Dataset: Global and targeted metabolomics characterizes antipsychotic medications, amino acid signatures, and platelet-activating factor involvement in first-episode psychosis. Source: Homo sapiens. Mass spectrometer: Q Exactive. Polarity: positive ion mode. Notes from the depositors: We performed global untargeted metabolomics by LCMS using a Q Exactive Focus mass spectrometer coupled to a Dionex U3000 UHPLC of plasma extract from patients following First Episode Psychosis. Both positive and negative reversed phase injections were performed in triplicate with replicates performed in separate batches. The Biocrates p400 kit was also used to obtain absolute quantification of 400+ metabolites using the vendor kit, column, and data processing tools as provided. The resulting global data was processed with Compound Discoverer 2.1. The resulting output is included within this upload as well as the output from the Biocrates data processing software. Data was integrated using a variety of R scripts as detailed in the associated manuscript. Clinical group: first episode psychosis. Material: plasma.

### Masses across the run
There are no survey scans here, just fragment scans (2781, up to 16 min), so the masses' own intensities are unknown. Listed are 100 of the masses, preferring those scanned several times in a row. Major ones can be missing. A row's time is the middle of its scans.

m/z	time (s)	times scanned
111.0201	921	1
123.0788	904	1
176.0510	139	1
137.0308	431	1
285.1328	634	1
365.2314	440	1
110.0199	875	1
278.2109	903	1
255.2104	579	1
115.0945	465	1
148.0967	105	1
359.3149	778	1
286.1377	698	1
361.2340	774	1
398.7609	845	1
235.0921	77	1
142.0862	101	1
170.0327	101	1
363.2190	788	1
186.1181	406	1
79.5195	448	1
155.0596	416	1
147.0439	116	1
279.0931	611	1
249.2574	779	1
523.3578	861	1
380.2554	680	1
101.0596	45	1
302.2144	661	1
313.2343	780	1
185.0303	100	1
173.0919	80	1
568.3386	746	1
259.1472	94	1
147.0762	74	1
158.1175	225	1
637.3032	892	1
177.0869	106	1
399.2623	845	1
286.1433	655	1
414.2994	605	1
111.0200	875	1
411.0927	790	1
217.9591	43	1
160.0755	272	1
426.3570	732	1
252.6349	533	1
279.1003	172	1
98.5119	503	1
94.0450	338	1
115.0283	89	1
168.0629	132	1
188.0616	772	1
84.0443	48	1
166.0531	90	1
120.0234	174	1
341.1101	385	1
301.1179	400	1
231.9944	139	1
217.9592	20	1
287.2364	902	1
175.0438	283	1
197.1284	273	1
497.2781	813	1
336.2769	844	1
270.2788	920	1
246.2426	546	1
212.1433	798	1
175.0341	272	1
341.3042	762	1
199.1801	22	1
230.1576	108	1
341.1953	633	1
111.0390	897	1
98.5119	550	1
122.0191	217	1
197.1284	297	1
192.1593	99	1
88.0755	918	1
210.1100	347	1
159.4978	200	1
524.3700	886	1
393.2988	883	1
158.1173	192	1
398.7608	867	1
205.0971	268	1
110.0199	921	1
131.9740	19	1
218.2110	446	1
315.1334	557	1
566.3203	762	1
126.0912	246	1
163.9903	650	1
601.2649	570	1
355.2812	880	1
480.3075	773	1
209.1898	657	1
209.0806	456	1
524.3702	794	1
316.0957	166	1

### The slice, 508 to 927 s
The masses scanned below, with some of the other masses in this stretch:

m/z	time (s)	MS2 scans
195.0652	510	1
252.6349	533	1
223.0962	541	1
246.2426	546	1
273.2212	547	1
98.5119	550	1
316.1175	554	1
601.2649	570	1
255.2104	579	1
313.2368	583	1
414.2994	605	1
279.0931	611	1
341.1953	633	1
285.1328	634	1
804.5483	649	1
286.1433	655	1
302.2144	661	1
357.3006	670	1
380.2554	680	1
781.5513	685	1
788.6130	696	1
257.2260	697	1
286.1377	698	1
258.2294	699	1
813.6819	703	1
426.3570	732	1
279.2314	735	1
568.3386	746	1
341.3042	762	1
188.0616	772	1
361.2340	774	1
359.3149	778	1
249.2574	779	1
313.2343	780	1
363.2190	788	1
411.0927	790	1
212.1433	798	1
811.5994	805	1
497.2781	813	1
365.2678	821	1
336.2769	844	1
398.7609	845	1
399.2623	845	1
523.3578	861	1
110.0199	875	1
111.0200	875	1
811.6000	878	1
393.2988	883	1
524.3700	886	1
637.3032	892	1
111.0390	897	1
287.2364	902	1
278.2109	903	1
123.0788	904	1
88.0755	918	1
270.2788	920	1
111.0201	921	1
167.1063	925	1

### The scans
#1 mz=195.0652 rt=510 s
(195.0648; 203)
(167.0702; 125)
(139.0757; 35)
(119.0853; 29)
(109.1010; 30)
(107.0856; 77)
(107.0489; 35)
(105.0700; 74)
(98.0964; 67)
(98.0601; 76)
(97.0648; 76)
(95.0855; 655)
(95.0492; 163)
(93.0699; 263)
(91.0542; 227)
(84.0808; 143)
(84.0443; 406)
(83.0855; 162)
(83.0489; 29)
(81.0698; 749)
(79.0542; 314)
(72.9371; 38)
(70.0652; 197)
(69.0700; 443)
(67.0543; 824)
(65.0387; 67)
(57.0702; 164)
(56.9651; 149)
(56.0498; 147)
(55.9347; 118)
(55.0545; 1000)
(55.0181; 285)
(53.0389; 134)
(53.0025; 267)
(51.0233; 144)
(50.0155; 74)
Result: Precursor loses CO to 167.0702. Low-mass fragments fit 107.0856 C8H11+, 105.0700 C8H9+, 97.0648 C6H9O+, 95.0492 C6H7O+, 93.0699 C7H9+, 91.0542 C7H7+, 84.0443 C4H6NO+, 81.0698 C6H9+, 79.0542 C6H7+, 69.0700 C5H9+, 67.0543 C5H7+, 65.0387 C5H5+, 57.0702 C4H9+, 56.0498 C3H6N+, 55.0545 C4H7+, 55.0181 C3H3O+, 53.0389 C4H5+, 51.0233 C4H3+. No confident formula. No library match.

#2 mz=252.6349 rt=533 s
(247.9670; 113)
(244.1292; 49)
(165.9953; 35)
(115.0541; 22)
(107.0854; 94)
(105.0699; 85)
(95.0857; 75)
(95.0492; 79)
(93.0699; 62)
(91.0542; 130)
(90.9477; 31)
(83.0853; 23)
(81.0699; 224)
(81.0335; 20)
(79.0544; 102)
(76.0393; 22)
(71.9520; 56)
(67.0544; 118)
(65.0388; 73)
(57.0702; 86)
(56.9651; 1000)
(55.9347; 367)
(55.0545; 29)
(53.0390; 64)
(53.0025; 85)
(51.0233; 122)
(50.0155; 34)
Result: Low-mass fragments fit 51.0233 C4H3+. No confident formula. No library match.

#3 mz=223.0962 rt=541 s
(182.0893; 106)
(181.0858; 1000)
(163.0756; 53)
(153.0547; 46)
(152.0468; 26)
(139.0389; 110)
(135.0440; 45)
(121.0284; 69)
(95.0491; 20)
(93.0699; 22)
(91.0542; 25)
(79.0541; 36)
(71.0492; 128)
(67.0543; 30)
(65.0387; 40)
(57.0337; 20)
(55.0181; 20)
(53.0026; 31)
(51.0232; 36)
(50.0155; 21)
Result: Composition C12H15O4+; not identified further.
Peaks:
  71.0492: C4H7O+
  121.0284: C7H5O2+
  135.0440: C8H7O2+
  139.0389: C7H7O3+
  153.0547: C8H9O3+
  163.0756: C10H11O2+
  181.0858: C10H13O3+

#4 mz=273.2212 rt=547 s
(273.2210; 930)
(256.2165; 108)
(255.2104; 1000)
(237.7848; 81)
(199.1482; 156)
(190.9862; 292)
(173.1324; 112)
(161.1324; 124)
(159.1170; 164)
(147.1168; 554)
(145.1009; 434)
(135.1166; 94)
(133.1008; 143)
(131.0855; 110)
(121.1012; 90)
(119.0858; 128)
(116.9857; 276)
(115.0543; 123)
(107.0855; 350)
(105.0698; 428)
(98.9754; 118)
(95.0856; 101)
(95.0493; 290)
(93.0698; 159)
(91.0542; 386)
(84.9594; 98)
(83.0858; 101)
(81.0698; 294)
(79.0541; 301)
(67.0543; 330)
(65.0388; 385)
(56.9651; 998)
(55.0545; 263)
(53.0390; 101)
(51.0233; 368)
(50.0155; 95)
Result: Composition C19H29O+; not identified further.
Chance of each structure:
  CC12CCCC=C1CCC1=C2CCC2(C)C(O)CCC12 as [M+H]+, p=0.16
  Androsterone, CC12CCC3C(CCC4CC(O)CCC43C)C1CCC2=O as [M+H-H2O]+, p=0.10
  something else, p=0.74
Peaks:
  51.0233: C4H3+
  53.0390: C4H5+
  55.0545: C4H7+
  65.0388: C5H5+
  67.0543: C5H7+
  79.0541: C6H7+
  81.0698: C6H9+
  83.0858: C6H11+
  91.0542: C7H7+
  93.0698: C7H9+
  95.0493: C6H7O+
  95.0856: C7H11+
  105.0698: C8H9+
  107.0855: C8H11+
  115.0543: C9H7+
  119.0858: C9H11+
  121.1012: C9H13+
  131.0855: C10H11+
  133.1008: C10H13+
  135.1166: C10H15+
  145.1009: C11H13+
  147.1168: C11H15+
  159.1170: C12H15+
  161.1324: C12H17+
  173.1324: C13H17+
  199.1482: C15H19+
  255.2104: C19H27+
  273.2210: C19H29O+ precursor

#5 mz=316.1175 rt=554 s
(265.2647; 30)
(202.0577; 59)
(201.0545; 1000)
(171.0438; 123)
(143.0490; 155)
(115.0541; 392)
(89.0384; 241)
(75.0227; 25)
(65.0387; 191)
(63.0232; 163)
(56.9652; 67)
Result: Composition C17H18NO5+; not identified further.
Peaks:
  63.0232: C5H3+
  65.0387: C5H5+
  89.0384: C7H5+
  115.0541: C9H7+
  143.0490: C10H7O+
  171.0438: C11H7O2+
  201.0545: C12H9O3+

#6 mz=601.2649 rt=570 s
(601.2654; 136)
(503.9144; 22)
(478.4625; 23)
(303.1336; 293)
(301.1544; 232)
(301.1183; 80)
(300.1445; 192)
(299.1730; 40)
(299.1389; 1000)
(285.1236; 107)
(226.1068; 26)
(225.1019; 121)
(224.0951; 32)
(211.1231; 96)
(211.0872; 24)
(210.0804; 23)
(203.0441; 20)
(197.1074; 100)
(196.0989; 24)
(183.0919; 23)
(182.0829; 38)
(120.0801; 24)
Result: Composition C33H37N4O7+; not identified further.
Peaks:
  197.1074: C13H13N2+
  211.1231: C14H15N2+
  225.1019: C14H13N2O+
  285.1236: C16H17N2O3+
  299.1389: C17H19N2O3+
  301.1183: C16H17N2O4+
  301.1544: C17H21N2O3+
  303.1336: C16H19N2O4+
  601.2654: C33H37N4O7+ precursor

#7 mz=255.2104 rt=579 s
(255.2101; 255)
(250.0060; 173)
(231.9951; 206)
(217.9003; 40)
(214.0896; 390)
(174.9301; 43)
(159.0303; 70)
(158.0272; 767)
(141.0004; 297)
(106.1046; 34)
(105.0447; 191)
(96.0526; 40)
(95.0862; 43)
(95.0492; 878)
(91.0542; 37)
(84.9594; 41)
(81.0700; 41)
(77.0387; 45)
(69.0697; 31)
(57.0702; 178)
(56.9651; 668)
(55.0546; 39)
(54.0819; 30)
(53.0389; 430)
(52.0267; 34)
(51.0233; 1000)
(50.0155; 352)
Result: Best ion formula, uncertain: C19H27+. The call may need more than this one scan. Some main peaks are unassigned, so the spectrum may be mixed.

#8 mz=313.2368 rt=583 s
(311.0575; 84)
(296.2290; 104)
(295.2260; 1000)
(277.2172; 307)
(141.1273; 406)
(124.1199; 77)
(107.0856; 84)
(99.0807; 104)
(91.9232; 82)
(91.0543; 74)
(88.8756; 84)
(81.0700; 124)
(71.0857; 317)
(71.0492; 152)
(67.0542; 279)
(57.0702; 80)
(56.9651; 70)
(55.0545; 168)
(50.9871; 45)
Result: C18H33O4+; most likely C18H32O4 as [M+H]+. No structure assigned.
Chance of each structure for C18H32O4 [M+H]+:
  CCCCCC(=O)CCCC(=O)CCCCCCCC(=O)O (in silico), p=0.14
  something else, p=0.86
Peaks:
  55.0545: C4H7+
  57.0702: C4H9+
  67.0542: C5H7+
  71.0492: C4H7O+
  71.0857: C5H11+
  81.0700: C6H9+
  91.0543: C7H7+
  99.0807: C6H11O+
  107.0856: C8H11+
  141.1273: C9H17O+
  277.2172: C18H29O2+
  295.2260: C18H31O3+

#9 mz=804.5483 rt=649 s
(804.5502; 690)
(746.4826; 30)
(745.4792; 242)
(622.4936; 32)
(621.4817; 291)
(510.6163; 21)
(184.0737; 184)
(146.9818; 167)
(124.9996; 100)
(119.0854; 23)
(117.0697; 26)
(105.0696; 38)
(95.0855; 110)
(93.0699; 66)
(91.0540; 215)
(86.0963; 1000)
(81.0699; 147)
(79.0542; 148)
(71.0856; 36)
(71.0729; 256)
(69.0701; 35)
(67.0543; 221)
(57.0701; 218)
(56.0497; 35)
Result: Low-mass fragments fit 95.0855 C7H11+, 93.0699 C7H9+, 91.0540 C7H7+, 86.0963 C5H12N+, 81.0699 C6H9+, 79.0542 C6H7+, 67.0543 C5H7+, 57.0701 C4H9+. No confident formula. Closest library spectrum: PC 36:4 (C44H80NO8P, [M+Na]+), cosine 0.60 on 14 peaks; too weak to name it.

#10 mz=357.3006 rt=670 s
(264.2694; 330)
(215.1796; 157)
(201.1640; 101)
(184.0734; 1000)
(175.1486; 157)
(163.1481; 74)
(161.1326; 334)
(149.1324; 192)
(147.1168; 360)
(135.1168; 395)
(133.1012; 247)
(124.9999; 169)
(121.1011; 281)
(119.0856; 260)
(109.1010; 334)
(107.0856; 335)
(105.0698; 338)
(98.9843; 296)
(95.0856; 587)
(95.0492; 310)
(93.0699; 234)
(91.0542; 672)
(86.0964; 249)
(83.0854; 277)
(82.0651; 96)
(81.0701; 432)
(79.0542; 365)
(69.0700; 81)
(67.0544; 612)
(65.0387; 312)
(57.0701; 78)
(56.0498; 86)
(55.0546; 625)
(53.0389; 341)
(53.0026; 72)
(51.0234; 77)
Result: Low-mass fragments fit 149.1324 C11H17+, 147.1168 C11H15+, 135.1168 C10H15+, 133.1012 C10H13+, 121.1011 C9H13+, 119.0856 C9H11+, 109.1010 C8H13+, 107.0856 C8H11+, 105.0698 C8H9+, 95.0856 C7H11+, 95.0492 C6H7O+, 93.0699 C7H9+, 91.0542 C7H7+, 86.0964 C5H12N+, 83.0854 C6H11+, 82.0651 C5H8N+, 81.0701 C6H9+, 79.0542 C6H7+, 69.0700 C5H9+, 67.0544 C5H7+, 65.0387 C5H5+, 57.0701 C4H9+, 56.0498 C3H6N+, 55.0546 C4H7+, 53.0389 C4H5+, 51.0234 C4H3+. No confident formula. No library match.

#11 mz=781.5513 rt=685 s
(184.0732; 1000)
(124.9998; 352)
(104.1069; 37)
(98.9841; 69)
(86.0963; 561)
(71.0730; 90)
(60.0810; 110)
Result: Low-mass fragments fit 86.0963 C5H12N+, 60.0810 C3H10N+. No confident formula. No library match.

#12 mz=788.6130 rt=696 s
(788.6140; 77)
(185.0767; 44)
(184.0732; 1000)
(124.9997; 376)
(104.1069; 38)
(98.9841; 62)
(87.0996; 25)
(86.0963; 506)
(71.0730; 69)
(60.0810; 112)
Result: Lipid: PC 36:1 (C44H86NO8P, [M+H]+).
Peaks:
  60.0810: C3H10N+
  86.0963: C5H12N+
  98.9841: H4O4P+
  124.9997: C2H6O4P+
  184.0732: C5H15NO4P+
  788.6140: C44H87NO8P+ precursor

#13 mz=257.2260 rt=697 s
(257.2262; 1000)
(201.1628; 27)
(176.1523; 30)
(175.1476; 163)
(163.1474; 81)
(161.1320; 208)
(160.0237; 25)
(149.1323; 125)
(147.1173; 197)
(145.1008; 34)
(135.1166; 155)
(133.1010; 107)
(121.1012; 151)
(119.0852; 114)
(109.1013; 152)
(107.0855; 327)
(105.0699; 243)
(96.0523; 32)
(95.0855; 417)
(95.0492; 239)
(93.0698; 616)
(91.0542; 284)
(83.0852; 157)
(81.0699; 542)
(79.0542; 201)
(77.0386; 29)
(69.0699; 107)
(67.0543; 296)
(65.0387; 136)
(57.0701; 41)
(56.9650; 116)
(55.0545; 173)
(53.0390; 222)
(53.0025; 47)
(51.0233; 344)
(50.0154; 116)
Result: Composition C19H29+; not identified further.
Chance of each structure:
  Androstane-3,17-diol, CC12CCC3C(CCC4CC(O)CCC43C)C1CCC2O as [M+H-2H2O]+, p=0.20
  CC12C=CCC1C1CC=C3CCCCC3(C)C1CC2 as [M+H]+, p=0.12
  Androstenol, CC12C=CCC1C1CCC3CC(O)CCC3(C)C1CC2 as [M+H-H2O]+, p=0.09
  CC12CCCC=C1CCC1C2CCC2(C)C(O)CCC12 as [M+H-H2O]+, p=0.06
  CC12CCCC1C1C(O)C=C3CCCCC3(C)C1CC2 as [M+H-H2O]+, p=0.05
  something else, p=0.48
Peaks:
  50.0154: C4H2+•
  51.0233: C4H3+
  53.0390: C4H5+
  55.0545: C4H7+
  57.0701: C4H9+
  65.0387: C5H5+
  67.0543: C5H7+
  69.0699: C5H9+
  77.0386: C6H5+
  79.0542: C6H7+
  81.0699: C6H9+
  83.0852: C6H11+
  91.0542: C7H7+
  93.0698: C7H9+
  95.0855: C7H11+
  105.0699: C8H9+
  107.0855: C8H11+
  109.1013: C8H13+
  119.0852: C9H11+
  121.1012: C9H13+
  133.1010: C10H13+
  135.1166: C10H15+
  145.1008: C11H13+
  147.1173: C11H15+
  149.1323: C11H17+
  161.1320: C12H17+
  163.1474: C12H19+
  175.1476: C13H19+
  201.1628: C15H21+
  257.2262: C19H29+ precursor

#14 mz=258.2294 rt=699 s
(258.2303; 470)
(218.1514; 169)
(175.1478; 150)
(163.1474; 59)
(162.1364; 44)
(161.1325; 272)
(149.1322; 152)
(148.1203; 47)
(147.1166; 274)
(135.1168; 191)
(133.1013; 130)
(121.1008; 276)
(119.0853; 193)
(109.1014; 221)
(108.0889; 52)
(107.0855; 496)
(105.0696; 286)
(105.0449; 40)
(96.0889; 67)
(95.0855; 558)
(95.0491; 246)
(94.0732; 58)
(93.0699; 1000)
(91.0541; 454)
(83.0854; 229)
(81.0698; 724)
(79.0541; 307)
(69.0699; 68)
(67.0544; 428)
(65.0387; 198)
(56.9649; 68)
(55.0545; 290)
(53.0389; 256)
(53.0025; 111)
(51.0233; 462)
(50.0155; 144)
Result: Best ion formula, uncertain: C19H29+. The selected precursor is its M+1 isotope peak.

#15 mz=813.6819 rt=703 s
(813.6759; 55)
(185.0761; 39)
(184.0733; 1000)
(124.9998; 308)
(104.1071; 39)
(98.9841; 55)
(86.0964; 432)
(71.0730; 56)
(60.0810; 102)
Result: SM 42:2;O2, C47H93N2O6P, [M+H]+; sphingomyelin by its class-specific fragments. Only the total of carbons and double bonds is known.
Peaks:
  60.0810: C3H10N+
  86.0964: C5H12N+
  98.9841: H4O4P+
  124.9998: C2H6O4P+
  184.0733: C5H15NO4P+
  813.6759: C47H94N2O6P+ precursor

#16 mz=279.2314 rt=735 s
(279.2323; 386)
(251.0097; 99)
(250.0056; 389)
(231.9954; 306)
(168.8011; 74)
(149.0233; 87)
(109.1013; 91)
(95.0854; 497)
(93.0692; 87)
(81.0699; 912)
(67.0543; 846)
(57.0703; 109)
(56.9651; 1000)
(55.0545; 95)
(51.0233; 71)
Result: Composition C18H31O2+; not identified further.
Peaks:
  51.0233: C4H3+
  55.0545: C4H7+
  57.0703: C4H9+
  67.0543: C5H7+
  81.0699: C6H9+
  93.0692: C7H9+
  95.0854: C7H11+
  109.1013: C8H13+
  279.2323: C18H31O2+ precursor

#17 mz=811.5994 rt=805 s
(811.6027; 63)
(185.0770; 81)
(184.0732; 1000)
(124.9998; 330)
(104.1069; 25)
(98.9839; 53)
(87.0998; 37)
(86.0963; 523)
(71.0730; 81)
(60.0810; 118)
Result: A weak lead: PC 38:4, C46H84NO8P, [M+H]+. The selected precursor is its M+1 isotope peak.

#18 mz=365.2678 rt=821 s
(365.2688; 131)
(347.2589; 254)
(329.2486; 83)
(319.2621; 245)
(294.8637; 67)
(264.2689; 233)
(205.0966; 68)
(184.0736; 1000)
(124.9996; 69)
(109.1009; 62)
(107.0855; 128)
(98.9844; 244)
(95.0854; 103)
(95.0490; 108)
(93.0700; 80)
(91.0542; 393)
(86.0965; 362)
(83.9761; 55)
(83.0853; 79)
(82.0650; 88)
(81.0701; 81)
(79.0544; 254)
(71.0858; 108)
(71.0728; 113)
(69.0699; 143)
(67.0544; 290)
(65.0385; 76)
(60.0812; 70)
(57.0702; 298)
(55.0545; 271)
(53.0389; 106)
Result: Precursor loses H2O to 347.2589, CH2O2 to 319.2621. Low-mass fragments fit 109.1009 C8H13+, 107.0855 C8H11+, 95.0854 C7H11+, 95.0490 C6H7O+, 93.0700 C7H9+, 91.0542 C7H7+, 86.0965 C5H12N+, 83.0853 C6H11+, 82.0650 C5H8N+, 81.0701 C6H9+, 79.0544 C6H7+, 71.0858 C5H11+, 69.0699 C5H9+, 67.0544 C5H7+, 65.0385 C5H5+, 60.0812 C3H10N+, 57.0702 C4H9+, 55.0545 C4H7+, 53.0389 C4H5+. No confident formula. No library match.

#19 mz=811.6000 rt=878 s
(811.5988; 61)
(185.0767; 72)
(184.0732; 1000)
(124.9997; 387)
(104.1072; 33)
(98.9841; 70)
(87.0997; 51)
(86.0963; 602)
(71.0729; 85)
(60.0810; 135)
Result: A weak lead: PC 38:4, C46H84NO8P, [M+H]+. The selected precursor is its M+1 isotope peak.

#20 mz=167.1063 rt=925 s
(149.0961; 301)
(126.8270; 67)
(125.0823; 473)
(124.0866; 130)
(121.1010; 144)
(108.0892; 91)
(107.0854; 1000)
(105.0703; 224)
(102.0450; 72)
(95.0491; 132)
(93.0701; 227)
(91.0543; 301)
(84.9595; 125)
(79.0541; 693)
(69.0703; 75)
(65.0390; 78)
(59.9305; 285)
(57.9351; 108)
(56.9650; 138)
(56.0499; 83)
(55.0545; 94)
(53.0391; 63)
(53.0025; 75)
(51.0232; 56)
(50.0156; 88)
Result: C10H15O2+; most likely C10H14O2 as [M+H]+. No structure assigned.
Peaks:
  51.0232: C4H3+
  53.0025: C3HO+
  53.0391: C4H5+
  55.0545: C4H7+
  65.0390: C5H5+
  69.0703: C5H9+
  79.0541: C6H7+
  91.0543: C7H7+
  93.0701: C7H9+
  95.0491: C6H7O+
  105.0703: C8H9+
  107.0854: C8H11+
  121.1010: C9H13+
  149.0961: C10H13O+

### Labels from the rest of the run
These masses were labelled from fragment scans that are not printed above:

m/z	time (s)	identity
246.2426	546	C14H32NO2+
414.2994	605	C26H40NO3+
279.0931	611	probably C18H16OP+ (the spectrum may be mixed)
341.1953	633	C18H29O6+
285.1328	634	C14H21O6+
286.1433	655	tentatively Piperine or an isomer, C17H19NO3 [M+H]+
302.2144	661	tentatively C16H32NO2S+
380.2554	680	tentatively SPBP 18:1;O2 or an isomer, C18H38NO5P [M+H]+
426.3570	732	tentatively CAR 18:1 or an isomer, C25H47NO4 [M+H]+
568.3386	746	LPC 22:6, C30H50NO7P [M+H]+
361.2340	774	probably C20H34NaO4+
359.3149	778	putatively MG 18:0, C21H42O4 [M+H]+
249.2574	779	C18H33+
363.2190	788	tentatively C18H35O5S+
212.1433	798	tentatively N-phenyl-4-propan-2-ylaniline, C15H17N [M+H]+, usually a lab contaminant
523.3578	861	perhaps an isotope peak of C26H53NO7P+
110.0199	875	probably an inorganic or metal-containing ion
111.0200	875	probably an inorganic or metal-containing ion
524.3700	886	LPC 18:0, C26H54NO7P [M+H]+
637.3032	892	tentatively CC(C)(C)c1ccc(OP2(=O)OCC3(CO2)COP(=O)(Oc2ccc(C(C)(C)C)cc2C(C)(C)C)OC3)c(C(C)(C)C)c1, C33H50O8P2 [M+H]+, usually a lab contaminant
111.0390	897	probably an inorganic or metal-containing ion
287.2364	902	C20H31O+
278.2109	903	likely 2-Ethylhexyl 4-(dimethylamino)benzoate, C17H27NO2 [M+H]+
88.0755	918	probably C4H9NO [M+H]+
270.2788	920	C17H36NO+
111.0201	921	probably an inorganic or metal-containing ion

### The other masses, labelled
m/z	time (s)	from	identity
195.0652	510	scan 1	unknown
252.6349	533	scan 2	unknown
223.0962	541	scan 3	C12H15O4+
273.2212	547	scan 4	C19H29O+
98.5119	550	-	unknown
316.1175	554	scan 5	C17H18NO5+
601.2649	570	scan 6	C33H37N4O7+
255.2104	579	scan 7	tentatively C19H27+ (the spectrum may be mixed)
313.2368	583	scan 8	probably C18H32O4 [M+H]+
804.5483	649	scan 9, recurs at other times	unknown (perhaps background, or a peak's tail)
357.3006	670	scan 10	unknown
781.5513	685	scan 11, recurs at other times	unknown (perhaps background, or a peak's tail)
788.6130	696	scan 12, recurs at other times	PC 36:1, C44H86NO8P [M+H]+ (perhaps background, or a peak's tail)
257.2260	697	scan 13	C19H29+
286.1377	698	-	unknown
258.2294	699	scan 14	perhaps an isotope peak of C19H29+
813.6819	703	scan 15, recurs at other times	SM 42:2;O2, C47H93N2O6P [M+H]+ (perhaps background, or a peak's tail)
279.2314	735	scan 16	C18H31O2+
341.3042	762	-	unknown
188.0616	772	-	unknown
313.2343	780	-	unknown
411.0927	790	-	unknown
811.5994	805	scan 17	perhaps an isotope peak of C46H85NO8P+
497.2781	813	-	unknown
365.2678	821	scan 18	unknown
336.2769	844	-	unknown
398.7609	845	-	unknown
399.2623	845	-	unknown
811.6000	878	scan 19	perhaps an isotope peak of C46H85NO8P+
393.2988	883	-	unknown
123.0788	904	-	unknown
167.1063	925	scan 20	probably C10H14O2 [M+H]+